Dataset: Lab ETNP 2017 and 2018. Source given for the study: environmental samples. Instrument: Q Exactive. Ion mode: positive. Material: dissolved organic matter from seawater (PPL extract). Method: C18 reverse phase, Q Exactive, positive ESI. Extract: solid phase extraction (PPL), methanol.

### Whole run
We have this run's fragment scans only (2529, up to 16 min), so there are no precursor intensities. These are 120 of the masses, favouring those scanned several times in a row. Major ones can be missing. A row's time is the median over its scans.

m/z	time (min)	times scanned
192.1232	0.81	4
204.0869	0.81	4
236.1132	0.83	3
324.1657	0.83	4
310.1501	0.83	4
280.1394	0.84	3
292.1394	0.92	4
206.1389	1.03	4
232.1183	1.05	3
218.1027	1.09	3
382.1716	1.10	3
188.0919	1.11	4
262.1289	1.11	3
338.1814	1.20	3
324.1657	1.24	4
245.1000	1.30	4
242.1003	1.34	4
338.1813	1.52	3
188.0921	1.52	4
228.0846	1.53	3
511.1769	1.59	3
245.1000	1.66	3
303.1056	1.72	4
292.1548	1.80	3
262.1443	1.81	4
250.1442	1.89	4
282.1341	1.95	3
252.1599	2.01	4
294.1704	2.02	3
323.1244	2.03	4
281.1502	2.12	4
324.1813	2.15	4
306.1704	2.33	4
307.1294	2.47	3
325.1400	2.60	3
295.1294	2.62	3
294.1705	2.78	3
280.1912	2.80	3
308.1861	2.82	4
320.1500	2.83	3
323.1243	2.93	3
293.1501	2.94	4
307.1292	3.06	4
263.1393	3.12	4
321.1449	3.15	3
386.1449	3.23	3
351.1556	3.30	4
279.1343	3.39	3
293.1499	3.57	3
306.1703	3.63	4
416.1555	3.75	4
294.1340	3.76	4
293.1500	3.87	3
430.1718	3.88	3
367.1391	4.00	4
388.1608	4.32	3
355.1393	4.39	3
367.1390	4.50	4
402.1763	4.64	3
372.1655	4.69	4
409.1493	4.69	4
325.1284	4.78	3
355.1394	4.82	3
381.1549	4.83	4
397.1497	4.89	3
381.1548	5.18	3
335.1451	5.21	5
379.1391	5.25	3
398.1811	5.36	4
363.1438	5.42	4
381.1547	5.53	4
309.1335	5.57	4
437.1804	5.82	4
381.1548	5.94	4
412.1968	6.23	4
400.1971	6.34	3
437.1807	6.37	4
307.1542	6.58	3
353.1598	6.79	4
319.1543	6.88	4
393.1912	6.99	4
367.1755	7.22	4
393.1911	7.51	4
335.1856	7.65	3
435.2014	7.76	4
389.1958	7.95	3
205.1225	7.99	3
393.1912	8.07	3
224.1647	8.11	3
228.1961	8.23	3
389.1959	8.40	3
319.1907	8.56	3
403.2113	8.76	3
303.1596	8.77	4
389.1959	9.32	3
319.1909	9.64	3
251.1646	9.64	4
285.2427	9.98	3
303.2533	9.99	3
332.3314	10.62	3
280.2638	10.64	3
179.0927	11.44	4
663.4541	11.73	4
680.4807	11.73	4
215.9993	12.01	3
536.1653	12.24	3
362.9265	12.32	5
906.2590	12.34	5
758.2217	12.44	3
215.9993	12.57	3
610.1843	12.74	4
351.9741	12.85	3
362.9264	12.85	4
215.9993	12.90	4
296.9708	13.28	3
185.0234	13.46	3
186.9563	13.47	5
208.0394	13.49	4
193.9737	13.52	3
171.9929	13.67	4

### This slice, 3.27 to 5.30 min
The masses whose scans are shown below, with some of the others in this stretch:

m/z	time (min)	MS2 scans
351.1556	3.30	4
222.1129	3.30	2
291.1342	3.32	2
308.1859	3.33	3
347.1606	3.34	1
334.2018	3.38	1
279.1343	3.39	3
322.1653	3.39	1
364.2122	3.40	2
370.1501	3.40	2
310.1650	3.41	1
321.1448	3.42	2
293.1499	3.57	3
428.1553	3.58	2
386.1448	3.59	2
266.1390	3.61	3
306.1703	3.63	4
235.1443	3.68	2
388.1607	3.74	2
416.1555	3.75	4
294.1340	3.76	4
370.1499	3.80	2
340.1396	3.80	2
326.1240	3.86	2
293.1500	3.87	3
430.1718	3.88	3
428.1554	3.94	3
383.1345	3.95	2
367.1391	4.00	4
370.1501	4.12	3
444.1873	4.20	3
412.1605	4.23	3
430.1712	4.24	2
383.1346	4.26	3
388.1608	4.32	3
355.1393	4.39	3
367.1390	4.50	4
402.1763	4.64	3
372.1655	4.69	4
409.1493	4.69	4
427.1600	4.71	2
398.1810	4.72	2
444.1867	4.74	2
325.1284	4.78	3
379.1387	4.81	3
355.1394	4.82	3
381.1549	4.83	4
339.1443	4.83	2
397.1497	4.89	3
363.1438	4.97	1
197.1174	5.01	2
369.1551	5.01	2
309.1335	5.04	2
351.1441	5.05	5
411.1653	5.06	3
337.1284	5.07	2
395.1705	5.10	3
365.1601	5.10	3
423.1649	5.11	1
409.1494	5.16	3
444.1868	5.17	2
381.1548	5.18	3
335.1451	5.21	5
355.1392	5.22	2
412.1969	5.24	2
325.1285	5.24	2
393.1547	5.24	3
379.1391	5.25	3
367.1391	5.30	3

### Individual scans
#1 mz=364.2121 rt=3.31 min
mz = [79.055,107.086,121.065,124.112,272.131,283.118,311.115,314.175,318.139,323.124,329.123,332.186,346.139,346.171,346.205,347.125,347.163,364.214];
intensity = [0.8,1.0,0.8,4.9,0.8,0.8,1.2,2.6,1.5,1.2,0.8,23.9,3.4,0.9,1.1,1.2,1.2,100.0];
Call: C20H30NO5+; most likely C20H29NO5 as [M+H]+. No structure assigned.
Peak formulas, by exact mass:
- 364.214 C20H30NO5+ precursor
- 332.186 C19H26NO4+ (loss of CH4O)
- 314.175 C19H24NO3+
- 124.112 C8H14N+

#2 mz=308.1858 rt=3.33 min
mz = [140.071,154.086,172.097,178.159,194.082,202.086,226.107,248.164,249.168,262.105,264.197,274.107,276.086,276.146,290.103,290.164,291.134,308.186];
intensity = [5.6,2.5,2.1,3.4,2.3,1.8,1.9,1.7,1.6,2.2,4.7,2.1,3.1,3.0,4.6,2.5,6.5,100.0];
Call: Best ion formula, uncertain: C17H26NO4+. This scan alone may not settle the call.

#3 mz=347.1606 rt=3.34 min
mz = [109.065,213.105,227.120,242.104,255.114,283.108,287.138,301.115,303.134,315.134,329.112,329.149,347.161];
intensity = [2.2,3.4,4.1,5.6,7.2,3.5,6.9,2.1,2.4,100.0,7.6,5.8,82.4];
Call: [M+H]+ of C18H22N2O5; a weak lead is COc1cc(-c2nc3c(n2O)C(=O)CC(C)(C)C3)cc(OC)c1OC or something close to it.
Peak formulas, by exact mass:
- 347.161 C18H23N2O5+ precursor
- 315.134 C17H19N2O4+ (loss of CH4O)
- 287.138 C16H19N2O3+ (loss of C2H4O2)
- 255.114 C15H15N2O2+ (loss of C3H8O3)

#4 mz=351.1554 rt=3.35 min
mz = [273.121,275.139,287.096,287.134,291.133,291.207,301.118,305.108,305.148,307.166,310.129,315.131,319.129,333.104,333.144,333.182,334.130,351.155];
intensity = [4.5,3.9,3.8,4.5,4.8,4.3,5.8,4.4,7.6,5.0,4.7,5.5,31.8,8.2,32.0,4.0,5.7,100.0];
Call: Best ion formula, uncertain: C17H23N2O6+.
Peak formulas, by exact mass:
- 351.155 C17H23N2O6+ precursor
- 334.130 C17H20NO6+ (loss of NH3)
- 333.144 C17H21N2O5+ (loss of H2O)
- 319.129 C16H19N2O5+ (loss of CH4O)
- 310.129 C15H20NO6+ (loss of C2H3N)
- 307.166 C16H23N2O4+ (loss of CO2)
- 301.118 C16H17N2O4+
- 275.139 C15H19N2O3+ (loss of C2H4O3)
- 273.121 C12H19NO6+•

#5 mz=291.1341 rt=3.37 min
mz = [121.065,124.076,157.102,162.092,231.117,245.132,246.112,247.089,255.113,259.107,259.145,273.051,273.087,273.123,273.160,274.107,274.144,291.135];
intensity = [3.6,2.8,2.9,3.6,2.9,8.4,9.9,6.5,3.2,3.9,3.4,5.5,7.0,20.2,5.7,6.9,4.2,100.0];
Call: Ion formula C15H19N2O4+; adduct and structure open. This scan alone may not settle the call.
Peak formulas, by exact mass:
- 291.135 C15H19N2O4+ precursor
- 274.107 C15H16NO4+ (loss of NH3)
- 273.123 C15H17N2O3+ (loss of H2O)
- 259.107 C14H15N2O3+ (loss of CH4O)
- 255.113 C15H15N2O2+ (loss of 2 H2O)
- 246.112 C14H16NO3+ (loss of CH3NO)
- 162.092 C10H12NO+ (loss of C5H7NO3)
- 157.102 C12H13+ (loss of C3H6N2O4)
- 124.076 C7H10NO+ (loss of C8H9NO3)
- 121.065 C8H9O+ (loss of C7H10N2O3)

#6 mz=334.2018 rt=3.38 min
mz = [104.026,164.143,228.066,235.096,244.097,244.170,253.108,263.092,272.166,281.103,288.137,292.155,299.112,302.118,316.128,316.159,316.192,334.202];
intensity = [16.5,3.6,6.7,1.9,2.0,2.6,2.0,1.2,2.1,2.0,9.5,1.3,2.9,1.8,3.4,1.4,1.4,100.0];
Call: Best ion formula, uncertain: C19H28NO4+.
Peak formulas, by exact mass:
- 334.202 C19H28NO4+ precursor
- 316.192 C19H26NO3+ (loss of H2O)
- 292.155 C16H22NO4+ (loss of C3H6)
- 288.137 C17H20O4+•
- 272.166 C17H22NO2+ (loss of C2H6O2)
- 244.170 C16H22NO+ (loss of C3H6O3)
- 235.096 C13H15O4+ (loss of C6H13N)
- 164.143 C11H18N+ (loss of C8H10O4)
- 104.026 C7H4O+•

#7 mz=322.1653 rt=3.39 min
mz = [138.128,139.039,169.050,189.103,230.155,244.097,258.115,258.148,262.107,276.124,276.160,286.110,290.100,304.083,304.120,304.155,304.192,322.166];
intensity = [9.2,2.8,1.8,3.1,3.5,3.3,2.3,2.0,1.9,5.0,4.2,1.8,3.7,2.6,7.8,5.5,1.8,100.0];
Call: Best ion formula, uncertain: C17H24NO5+.
Peak formulas, by exact mass:
- 322.166 C17H24NO5+ precursor
- 304.155 C17H22NO4+ (loss of H2O)
- 276.160 C16H22NO3+ (loss of CH2O2)
- 276.124 C15H18NO4+ (loss of C2H6O)
- 258.148 C16H20NO2+ (loss of CH2O2 + H2O)
- 244.097 C14H14NO3+
- 230.155 C15H20NO+ (loss of C2H4O4)
- 169.050 C8H9O4+ (loss of C9H15NO)
- 139.039 C7H7O3+ (loss of C10H17NO2)
- 138.128 C9H16N+ (loss of C8H8O5)

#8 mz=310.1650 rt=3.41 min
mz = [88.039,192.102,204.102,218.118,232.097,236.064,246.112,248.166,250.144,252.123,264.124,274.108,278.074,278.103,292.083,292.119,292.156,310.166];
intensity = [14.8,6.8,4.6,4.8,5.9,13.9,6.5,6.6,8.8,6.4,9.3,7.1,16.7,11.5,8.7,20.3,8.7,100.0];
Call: Ion formula C16H24NO5+; adduct and structure open.

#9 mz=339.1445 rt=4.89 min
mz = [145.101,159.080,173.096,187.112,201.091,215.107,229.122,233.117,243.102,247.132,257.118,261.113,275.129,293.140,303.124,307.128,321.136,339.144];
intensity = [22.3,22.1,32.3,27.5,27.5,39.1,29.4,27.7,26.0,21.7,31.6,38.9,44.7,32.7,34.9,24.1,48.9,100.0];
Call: C17H23O7+; most likely C17H22O7 as [M+H]+. No structure assigned.
Peak formulas, by exact mass:
- 339.144 C17H23O7+ precursor
- 303.124 C17H19O5+ (loss of 2 H2O)
- 293.140 C16H21O5+ (loss of CH2O2)
- 275.129 C16H19O4+ (loss of CH2O2 + H2O)
- 261.113 C15H17O4+ (loss of C2H6O3)
- 257.118 C16H17O3+
- 247.132 C15H19O3+ (loss of C2H4O4)
- 243.102 C15H15O3+
- 233.117 C14H17O3+ (loss of C3H6O4)
- 229.122 C15H17O2+ (loss of C2H6O5)
- 215.107 C14H15O2+ (loss of C3H8O5)
- 201.091 C13H13O2+ (loss of C4H10O5)
- 187.112 C13H15O+ (loss of C4H8O6)
- 173.096 C12H13O+ (loss of C5H10O6)
- 159.080 C11H11O+ (loss of C6H12O6)
- 145.101 C11H13+ (loss of C6H10O7)

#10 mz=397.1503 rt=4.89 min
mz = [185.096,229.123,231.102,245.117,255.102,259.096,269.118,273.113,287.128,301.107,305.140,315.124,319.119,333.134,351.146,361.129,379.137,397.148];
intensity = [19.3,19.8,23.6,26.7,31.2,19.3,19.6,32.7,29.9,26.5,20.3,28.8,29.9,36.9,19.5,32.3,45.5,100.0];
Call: C19H25O9+; most likely C19H24O9 as [M+H]+. No structure assigned.
Peak formulas, by exact mass:
- 397.148 C19H25O9+ precursor
- 361.129 C19H21O7+ (loss of 2 H2O)
- 351.146 C18H23O7+ (loss of CH2O2)
- 333.134 C18H21O6+ (loss of CH2O2 + H2O)
- 315.124 C18H19O5+
- 305.140 C17H21O5+ (loss of C2H4O4)
- 301.107 C17H17O5+
- 287.128 C17H19O4+ (loss of C2H6O5)
- 273.113 C16H17O4+ (loss of C3H8O5)
- 269.118 C17H17O3+
- 259.096 C15H15O4+ (loss of C4H10O5)
- 255.102 C16H15O3+
- 245.117 C15H17O3+ (loss of C4H8O6)
- 231.102 C14H15O3+ (loss of C5H10O6)
- 229.123 C15H17O2+ (loss of C4H8O7)
- 185.096 C13H13O+

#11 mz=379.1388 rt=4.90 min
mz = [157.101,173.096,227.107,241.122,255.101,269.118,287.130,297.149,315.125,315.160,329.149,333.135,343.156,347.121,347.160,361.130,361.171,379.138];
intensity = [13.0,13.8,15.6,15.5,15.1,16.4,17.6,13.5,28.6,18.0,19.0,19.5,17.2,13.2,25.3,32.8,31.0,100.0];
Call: Ion formula C19H23O8+; adduct and structure open.

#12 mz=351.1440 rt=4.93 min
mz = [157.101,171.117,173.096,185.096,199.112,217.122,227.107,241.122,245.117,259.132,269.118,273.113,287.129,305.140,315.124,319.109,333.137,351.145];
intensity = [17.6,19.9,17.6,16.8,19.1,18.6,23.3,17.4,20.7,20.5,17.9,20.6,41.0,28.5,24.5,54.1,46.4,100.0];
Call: C18H23O7+; most likely C18H22O7 as [M+H]+. No structure assigned.
Peak formulas, by exact mass:
- 351.145 C18H23O7+ precursor
- 315.124 C18H19O5+ (loss of 2 H2O)
- 287.129 C17H19O4+ (loss of CH2O2 + H2O)
- 273.113 C16H17O4+ (loss of C2H6O3)
- 269.118 C17H17O3+
- 259.132 C16H19O3+ (loss of C2H4O4)
- 245.117 C15H17O3+ (loss of C3H6O4)
- 241.122 C16H17O2+ (loss of C2H6O5)
- 227.107 C15H15O2+ (loss of C3H8O5)
- 217.122 C14H17O2+ (loss of C4H6O5)
- 199.112 C14H15O+ (loss of C4H8O6)
- 185.096 C13H13O+ (loss of C5H10O6)
- 173.096 C12H13O+ (loss of C6H10O6)
- 171.117 C13H15+ (loss of C5H8O7)
- 157.101 C12H13+ (loss of C6H10O7)

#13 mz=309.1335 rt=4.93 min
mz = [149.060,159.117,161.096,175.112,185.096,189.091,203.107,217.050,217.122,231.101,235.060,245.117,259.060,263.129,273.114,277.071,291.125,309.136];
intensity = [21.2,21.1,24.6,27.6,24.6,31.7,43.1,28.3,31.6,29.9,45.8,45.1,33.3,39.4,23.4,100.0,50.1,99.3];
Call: Mass differences fit 2 H2O to 273.114, CH2O2 to 263.129, CH2O2 + H2O to 245.117. By mass alone: 159.117 C12H15+. Formula: undetermined. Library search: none.

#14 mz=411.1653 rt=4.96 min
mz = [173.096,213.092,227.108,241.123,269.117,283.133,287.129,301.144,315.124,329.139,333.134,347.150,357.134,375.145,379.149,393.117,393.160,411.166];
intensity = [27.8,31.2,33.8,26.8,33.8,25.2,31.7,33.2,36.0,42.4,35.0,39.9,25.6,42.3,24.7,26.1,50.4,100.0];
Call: C20H27O9+; most likely C20H26O9 as [M+H]+. No structure assigned.
Peak formulas, by exact mass:
- 411.166 C20H27O9+ precursor
- 375.145 C20H23O7+ (loss of 2 H2O)
- 357.134 C20H21O6+ (loss of 3 H2O)
- 347.150 C19H23O6+ (loss of CH2O2 + H2O)
- 333.134 C18H21O6+ (loss of C2H6O3)
- 329.139 C19H21O5+
- 315.124 C18H19O5+
- 301.144 C18H21O4+ (loss of C2H6O5)
- 287.129 C17H19O4+ (loss of C3H8O5)
- 283.133 C18H19O3+
- 269.117 C17H17O3+
- 241.123 C16H17O2+ (loss of C4H10O7)
- 227.108 C15H15O2+ (loss of C5H12O7)
- 213.092 C14H13O2+ (loss of C6H14O7)
- 173.096 C12H13O+

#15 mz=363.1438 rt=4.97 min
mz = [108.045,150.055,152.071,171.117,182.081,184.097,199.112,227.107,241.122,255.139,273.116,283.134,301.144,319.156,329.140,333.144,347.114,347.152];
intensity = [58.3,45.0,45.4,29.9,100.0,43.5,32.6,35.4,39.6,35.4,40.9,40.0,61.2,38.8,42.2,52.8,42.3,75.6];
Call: C19H23O7+; most likely C19H22O7 as [M+H]+. No structure assigned.

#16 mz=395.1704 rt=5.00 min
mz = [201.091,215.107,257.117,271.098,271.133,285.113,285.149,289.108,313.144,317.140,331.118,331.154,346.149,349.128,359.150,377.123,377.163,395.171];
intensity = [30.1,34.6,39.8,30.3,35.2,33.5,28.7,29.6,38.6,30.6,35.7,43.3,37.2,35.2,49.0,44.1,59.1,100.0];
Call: C20H27O8+; most likely C20H26O8 as [M+H]+. No structure assigned.
Peak formulas, by exact mass:
- 395.171 C20H27O8+ precursor
- 359.150 C20H23O6+ (loss of 2 H2O)
- 349.128 C18H21O7+ (loss of C2H6O)
- 331.154 C19H23O5+ (loss of CH2O2 + H2O)
- 331.118 C18H19O6+
- 313.144 C19H21O4+
- 289.108 C16H17O5+ (loss of C4H10O3)
- 285.149 C18H21O3+ (loss of C2H6O5)
- 285.113 C17H17O4+
- 271.133 C17H19O3+ (loss of C3H8O5)
- 257.117 C16H17O3+ (loss of C4H10O5)
- 215.107 C14H15O2+ (loss of C6H12O6)
- 201.091 C13H13O2+ (loss of C7H14O6)

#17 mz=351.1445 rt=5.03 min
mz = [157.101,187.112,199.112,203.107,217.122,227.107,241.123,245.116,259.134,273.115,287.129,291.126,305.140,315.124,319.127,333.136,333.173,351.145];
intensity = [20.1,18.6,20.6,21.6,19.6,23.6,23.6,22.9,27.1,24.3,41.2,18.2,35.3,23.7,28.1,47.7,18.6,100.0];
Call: C18H23O7+; most likely C18H22O7 as [M+H]+. No structure assigned.
Peak formulas, by exact mass:
- 351.145 C18H23O7+ precursor
- 315.124 C18H19O5+ (loss of 2 H2O)
- 305.140 C17H21O5+ (loss of CH2O2)
- 287.129 C17H19O4+ (loss of CH2O2 + H2O)
- 259.134 C16H19O3+ (loss of C2H4O4)
- 241.123 C16H17O2+ (loss of C2H6O5)
- 227.107 C15H15O2+ (loss of C3H8O5)
- 217.122 C14H17O2+ (loss of C4H6O5)
- 203.107 C13H15O2+ (loss of C5H8O5)
- 199.112 C14H15O+ (loss of C4H8O6)
- 187.112 C13H15O+ (loss of C5H8O6)
- 157.101 C12H13+ (loss of C6H10O7)

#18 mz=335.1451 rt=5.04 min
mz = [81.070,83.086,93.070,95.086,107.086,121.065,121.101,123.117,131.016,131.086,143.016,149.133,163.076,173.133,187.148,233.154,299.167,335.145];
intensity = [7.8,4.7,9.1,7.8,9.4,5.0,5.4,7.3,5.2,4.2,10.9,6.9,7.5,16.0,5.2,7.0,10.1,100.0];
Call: Mass differences fit HCl to 299.167. By mass alone: 173.133 C13H17+, 149.133 C11H17+, 131.086 C10H11+, 123.117 C9H15+, 121.101 C9H13+, 121.065 C8H9O+, 107.086 C8H11+, 95.086 C7H11+, 93.070 C7H9+, 83.086 C6H11+, 81.070 C6H9+. Formula: undetermined. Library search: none.

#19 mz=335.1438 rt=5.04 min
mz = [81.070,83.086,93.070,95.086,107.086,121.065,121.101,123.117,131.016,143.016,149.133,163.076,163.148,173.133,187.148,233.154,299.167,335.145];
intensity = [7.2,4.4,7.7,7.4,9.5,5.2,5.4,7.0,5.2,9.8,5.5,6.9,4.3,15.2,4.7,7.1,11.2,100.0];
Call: Mass differences fit HCl to 299.167. By mass alone: 173.133 C13H17+, 163.148 C12H19+, 149.133 C11H17+, 123.117 C9H15+, 121.101 C9H13+, 121.065 C8H9O+, 107.086 C8H11+, 95.086 C7H11+, 93.070 C7H9+, 83.086 C6H11+, 81.070 C6H9+. Formula: undetermined. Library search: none.

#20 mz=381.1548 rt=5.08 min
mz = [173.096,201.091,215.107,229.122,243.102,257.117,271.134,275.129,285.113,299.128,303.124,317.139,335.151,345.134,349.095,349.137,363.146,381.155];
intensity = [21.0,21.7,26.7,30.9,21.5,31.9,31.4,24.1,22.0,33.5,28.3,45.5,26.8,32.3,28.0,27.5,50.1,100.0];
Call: C19H25O8+; most likely C19H24O8 as [M+H]+. No structure assigned.
Peak formulas, by exact mass:
- 381.155 C19H25O8+ precursor
- 345.134 C19H21O6+ (loss of 2 H2O)
- 335.151 C18H23O6+ (loss of CH2O2)
- 317.139 C18H21O5+ (loss of CH2O2 + H2O)
- 303.124 C17H19O5+ (loss of C2H6O3)
- 299.128 C18H19O4+
- 285.113 C17H17O4+
- 275.129 C16H19O4+ (loss of C3H6O4)
- 271.134 C17H19O3+ (loss of C2H6O5)
- 257.117 C16H17O3+ (loss of C3H8O5)
- 243.102 C15H15O3+ (loss of C4H10O5)
- 229.122 C15H17O2+ (loss of C4H8O6)
- 215.107 C14H15O2+ (loss of C5H10O6)
- 201.091 C13H13O2+ (loss of C6H12O6)
- 173.096 C12H13O+

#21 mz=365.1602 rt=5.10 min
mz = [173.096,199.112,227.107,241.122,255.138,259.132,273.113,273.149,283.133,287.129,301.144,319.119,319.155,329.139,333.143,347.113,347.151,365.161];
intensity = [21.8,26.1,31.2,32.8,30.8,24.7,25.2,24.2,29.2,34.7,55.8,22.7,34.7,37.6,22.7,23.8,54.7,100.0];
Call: C19H25O7+; most likely C19H24O7 as [M+H]+. No structure assigned.
Peak formulas, by exact mass:
- 365.161 C19H25O7+ precursor
- 329.139 C19H21O5+ (loss of 2 H2O)
- 319.155 C18H23O5+ (loss of CH2O2)
- 319.119 C17H19O6+ (loss of C2H6O)
- 301.144 C18H21O4+ (loss of CH2O2 + H2O)
- 287.129 C17H19O4+ (loss of C2H6O3)
- 283.133 C18H19O3+
- 273.149 C17H21O3+ (loss of C2H4O4)
- 273.113 C16H17O4+ (loss of C3H8O3)
- 255.138 C17H19O2+ (loss of C2H6O5)
- 241.122 C16H17O2+ (loss of C3H8O5)
- 227.107 C15H15O2+ (loss of C4H10O5)
- 199.112 C14H15O+ (loss of C5H10O6)
- 173.096 C12H13O+ (loss of C7H12O6)

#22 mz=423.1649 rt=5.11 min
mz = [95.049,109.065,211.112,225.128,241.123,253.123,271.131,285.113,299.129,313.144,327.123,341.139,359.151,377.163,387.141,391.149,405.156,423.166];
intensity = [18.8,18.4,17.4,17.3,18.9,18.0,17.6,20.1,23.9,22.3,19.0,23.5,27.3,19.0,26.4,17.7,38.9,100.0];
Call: C21H27O9+; most likely C21H26O9 as [M+H]+. No structure assigned.
Peak formulas, by exact mass:
- 423.166 C21H27O9+ precursor
- 405.156 C21H25O8+ (loss of H2O)
- 341.139 C20H21O5+
- 327.123 C19H19O5+
- 313.144 C19H21O4+ (loss of C2H6O5)
- 299.129 C18H19O4+ (loss of C3H8O5)
- 285.113 C17H17O4+ (loss of C4H10O5)
- 253.123 C17H17O2+ (loss of C4H10O7)
- 241.123 C16H17O2+ (loss of C5H10O7)
- 225.128 C16H17O+ (loss of C5H10O8)
- 211.112 C15H15O+
- 109.065 C7H9O+
- 95.049 C6H7O+

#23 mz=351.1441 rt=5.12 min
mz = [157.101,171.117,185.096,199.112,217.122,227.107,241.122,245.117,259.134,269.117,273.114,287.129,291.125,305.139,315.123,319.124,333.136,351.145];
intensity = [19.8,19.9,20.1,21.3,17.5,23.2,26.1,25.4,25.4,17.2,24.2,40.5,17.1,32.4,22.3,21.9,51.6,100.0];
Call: C18H23O7+; most likely C18H22O7 as [M+H]+. No structure assigned.
Peak formulas, by exact mass:
- 351.145 C18H23O7+ precursor
- 315.123 C18H19O5+ (loss of 2 H2O)
- 305.139 C17H21O5+ (loss of CH2O2)
- 269.117 C17H17O3+
- 259.134 C16H19O3+ (loss of C2H4O4)
- 241.122 C16H17O2+ (loss of C2H6O5)
- 227.107 C15H15O2+ (loss of C3H8O5)
- 217.122 C14H17O2+ (loss of C4H6O5)
- 199.112 C14H15O+ (loss of C4H8O6)
- 185.096 C13H13O+ (loss of C5H10O6)
- 171.117 C13H15+ (loss of C5H8O7)
- 157.101 C12H13+ (loss of C6H10O7)

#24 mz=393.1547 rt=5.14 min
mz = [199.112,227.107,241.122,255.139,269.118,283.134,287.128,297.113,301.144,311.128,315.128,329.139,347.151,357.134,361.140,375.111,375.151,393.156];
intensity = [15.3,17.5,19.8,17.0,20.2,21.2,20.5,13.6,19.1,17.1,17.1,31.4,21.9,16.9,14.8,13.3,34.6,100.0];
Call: C20H25O8+; most likely C20H24O8 as [M+H]+. No structure assigned.
Peak formulas, by exact mass:
- 393.156 C20H25O8+ precursor
- 357.134 C20H21O6+ (loss of 2 H2O)
- 347.151 C19H23O6+ (loss of CH2O2)
- 329.139 C19H21O5+ (loss of CH2O2 + H2O)
- 311.128 C19H19O4+
- 301.144 C18H21O4+ (loss of C2H4O4)
- 297.113 C18H17O4+
- 287.128 C17H19O4+ (loss of C3H6O4)
- 283.134 C18H19O3+ (loss of C2H6O5)
- 269.118 C17H17O3+ (loss of C3H8O5)
- 255.139 C17H19O2+ (loss of C3H6O6)
- 241.122 C16H17O2+ (loss of C4H8O6)
- 227.107 C15H15O2+ (loss of C5H10O6)
- 199.112 C14H15O+ (loss of C6H10O7)

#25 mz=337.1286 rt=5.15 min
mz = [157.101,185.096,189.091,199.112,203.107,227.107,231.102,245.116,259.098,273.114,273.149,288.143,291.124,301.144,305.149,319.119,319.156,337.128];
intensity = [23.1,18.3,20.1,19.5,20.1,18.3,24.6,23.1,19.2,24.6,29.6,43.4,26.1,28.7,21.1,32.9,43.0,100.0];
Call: Best ion formula, uncertain: C17H21O7+.
Peak formulas, by exact mass:
- 337.128 C17H21O7+ precursor
- 319.119 C17H19O6+ (loss of H2O)
- 291.124 C16H19O5+ (loss of CH2O2)
- 259.098 C15H15O4+ (loss of C2H6O3)
- 231.102 C14H15O3+ (loss of C3H6O4)
- 227.107 C15H15O2+ (loss of C2H6O5)
- 203.107 C13H15O2+ (loss of C4H6O5)
- 199.112 C14H15O+ (loss of C3H6O6)
- 189.091 C12H13O2+ (loss of C5H8O5)
- 185.096 C13H13O+ (loss of C4H8O6)
- 157.101 C12H13+ (loss of C5H8O7)

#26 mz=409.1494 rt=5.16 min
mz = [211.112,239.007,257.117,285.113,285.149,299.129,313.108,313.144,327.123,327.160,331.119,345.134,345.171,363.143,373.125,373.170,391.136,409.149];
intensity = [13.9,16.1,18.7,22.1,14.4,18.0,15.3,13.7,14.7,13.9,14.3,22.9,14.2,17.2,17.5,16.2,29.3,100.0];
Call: C20H25O9+; most likely C20H24O9 as [M+H]+. No structure assigned.
Peak formulas, by exact mass:
- 409.149 C20H25O9+ precursor
- 345.134 C19H21O6+ (loss of CH2O2 + H2O)
- 331.119 C18H19O6+ (loss of C2H6O3)
- 327.123 C19H19O5+
- 313.144 C19H21O4+ (loss of CH4O5)
- 313.108 C18H17O5+
- 299.129 C18H19O4+ (loss of C2H6O5)
- 285.149 C18H21O3+ (loss of C2H4O6)
- 285.113 C17H17O4+ (loss of C3H8O5)
- 257.117 C16H17O3+ (loss of C4H8O6)
- 211.112 C15H15O+ (loss of C5H10O8)

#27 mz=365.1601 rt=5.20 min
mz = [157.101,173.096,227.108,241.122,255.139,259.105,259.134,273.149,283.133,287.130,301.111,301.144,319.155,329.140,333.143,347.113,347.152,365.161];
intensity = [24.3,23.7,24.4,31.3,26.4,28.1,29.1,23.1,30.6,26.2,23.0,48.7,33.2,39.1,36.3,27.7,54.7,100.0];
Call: C19H25O7+; most likely C19H24O7 as [M+H]+. No structure assigned.
Peak formulas, by exact mass:
- 365.161 C19H25O7+ precursor
- 329.140 C19H21O5+ (loss of 2 H2O)
- 319.155 C18H23O5+ (loss of CH2O2)
- 301.144 C18H21O4+ (loss of CH2O2 + H2O)
- 283.133 C18H19O3+
- 273.149 C17H21O3+ (loss of C2H4O4)
- 259.134 C16H19O3+ (loss of C3H6O4)
- 255.139 C17H19O2+ (loss of C2H6O5)
- 241.122 C16H17O2+ (loss of C3H8O5)
- 227.108 C15H15O2+ (loss of C4H10O5)
- 173.096 C12H13O+ (loss of C7H12O6)
- 157.101 C12H13+

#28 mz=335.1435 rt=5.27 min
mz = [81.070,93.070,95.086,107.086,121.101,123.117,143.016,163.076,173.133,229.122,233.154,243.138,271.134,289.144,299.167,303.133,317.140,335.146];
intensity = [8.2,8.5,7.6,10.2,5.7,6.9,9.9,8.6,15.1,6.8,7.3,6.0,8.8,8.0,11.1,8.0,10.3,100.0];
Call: Mass differences fit HCl to 299.167. By mass alone: 173.133 C13H17+, 123.117 C9H15+, 121.101 C9H13+, 107.086 C8H11+, 95.086 C7H11+, 93.070 C7H9+, 81.070 C6H9+. Formula: undetermined. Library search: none.

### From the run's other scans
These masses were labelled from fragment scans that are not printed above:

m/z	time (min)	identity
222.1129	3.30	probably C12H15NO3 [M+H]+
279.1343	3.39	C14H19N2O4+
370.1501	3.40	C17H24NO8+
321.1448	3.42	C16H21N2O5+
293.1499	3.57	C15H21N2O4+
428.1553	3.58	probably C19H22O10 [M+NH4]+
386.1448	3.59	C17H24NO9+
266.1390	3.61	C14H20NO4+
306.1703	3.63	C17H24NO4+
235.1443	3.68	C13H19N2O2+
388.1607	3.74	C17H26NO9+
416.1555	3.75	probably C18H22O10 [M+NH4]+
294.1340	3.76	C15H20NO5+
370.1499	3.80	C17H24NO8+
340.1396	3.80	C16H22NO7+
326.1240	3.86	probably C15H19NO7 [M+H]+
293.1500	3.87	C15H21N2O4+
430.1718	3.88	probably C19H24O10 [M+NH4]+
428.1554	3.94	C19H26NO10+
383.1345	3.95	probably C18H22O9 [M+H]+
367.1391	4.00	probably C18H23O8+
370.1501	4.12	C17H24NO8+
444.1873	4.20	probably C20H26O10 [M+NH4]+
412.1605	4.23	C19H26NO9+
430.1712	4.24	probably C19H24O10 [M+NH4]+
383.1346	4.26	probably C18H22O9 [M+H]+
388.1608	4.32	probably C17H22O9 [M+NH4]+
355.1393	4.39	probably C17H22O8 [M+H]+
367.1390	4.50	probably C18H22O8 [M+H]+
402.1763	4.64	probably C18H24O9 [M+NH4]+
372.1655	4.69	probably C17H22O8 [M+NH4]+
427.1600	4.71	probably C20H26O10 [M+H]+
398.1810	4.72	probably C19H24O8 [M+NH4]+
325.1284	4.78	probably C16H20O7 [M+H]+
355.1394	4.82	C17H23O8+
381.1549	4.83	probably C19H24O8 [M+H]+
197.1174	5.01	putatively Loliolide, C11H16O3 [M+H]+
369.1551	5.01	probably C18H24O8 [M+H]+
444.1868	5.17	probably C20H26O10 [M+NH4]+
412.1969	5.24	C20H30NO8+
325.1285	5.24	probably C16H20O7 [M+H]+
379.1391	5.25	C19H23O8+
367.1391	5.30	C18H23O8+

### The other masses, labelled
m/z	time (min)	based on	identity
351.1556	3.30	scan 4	tentatively C17H23N2O6+
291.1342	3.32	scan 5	probably C15H19N2O4+
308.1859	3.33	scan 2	tentatively C17H26NO4+
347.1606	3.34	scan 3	tentatively COc1cc(-c2nc3c(n2O)C(=O)CC(C)(C)C3)cc(OC)c1OC or an isomer, C18H22N2O5 [M+H]+
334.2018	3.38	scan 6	tentatively C19H28NO4+
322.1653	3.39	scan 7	tentatively C17H24NO5+
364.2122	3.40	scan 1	probably C20H29NO5 [M+H]+
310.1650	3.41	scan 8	probably C16H24NO5+
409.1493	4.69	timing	probably [M+H-H2O]+ of the molecule that gives 427.1600 (C20H26O10)
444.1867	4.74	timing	probably [M+NH4]+ of the molecule that gives 427.1600 (C20H26O10)
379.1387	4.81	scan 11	probably C19H23O8+
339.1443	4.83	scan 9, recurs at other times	probably C17H22O7 [M+H]+ (perhaps background, or a peak's tail)
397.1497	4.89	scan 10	probably C19H24O9 [M+H]+
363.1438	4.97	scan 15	probably C19H22O7 [M+H]+
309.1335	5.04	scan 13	unknown
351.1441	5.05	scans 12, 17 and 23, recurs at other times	probably C18H22O7 [M+H]+ (perhaps background, or a peak's tail)
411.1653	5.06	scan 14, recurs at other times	probably C20H26O9 [M+H]+ (perhaps background, or a peak's tail)
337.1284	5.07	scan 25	tentatively C17H21O7+
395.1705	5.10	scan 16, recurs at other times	probably C20H26O8 [M+H]+ (perhaps background, or a peak's tail)
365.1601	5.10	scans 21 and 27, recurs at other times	probably C19H24O7 [M+H]+ (perhaps background, or a peak's tail)
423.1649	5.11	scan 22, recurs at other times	probably C21H26O9 [M+H]+ (perhaps background, or a peak's tail)
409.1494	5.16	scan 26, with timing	probably [M+H-H2O]+ of the molecule that gives 444.1868 (C20H26O10)
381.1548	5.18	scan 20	probably C19H24O8 [M+H]+
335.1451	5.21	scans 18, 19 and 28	unknown
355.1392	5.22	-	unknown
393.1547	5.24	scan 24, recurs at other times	probably C20H24O8 [M+H]+ (perhaps background, or a peak's tail)

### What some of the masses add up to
- At 4.71 min, 3 masses probably come from one molecule, C20H26O10: 427.1600 [M+H]+, 444.1867 [M+NH4]+ and 409.1493 [M+H-H2O]+.
- At 5.17 min, 2 masses probably come from one molecule, C20H26O10: 444.1868 [M+NH4]+ and 409.1494 [M+H-H2O]+.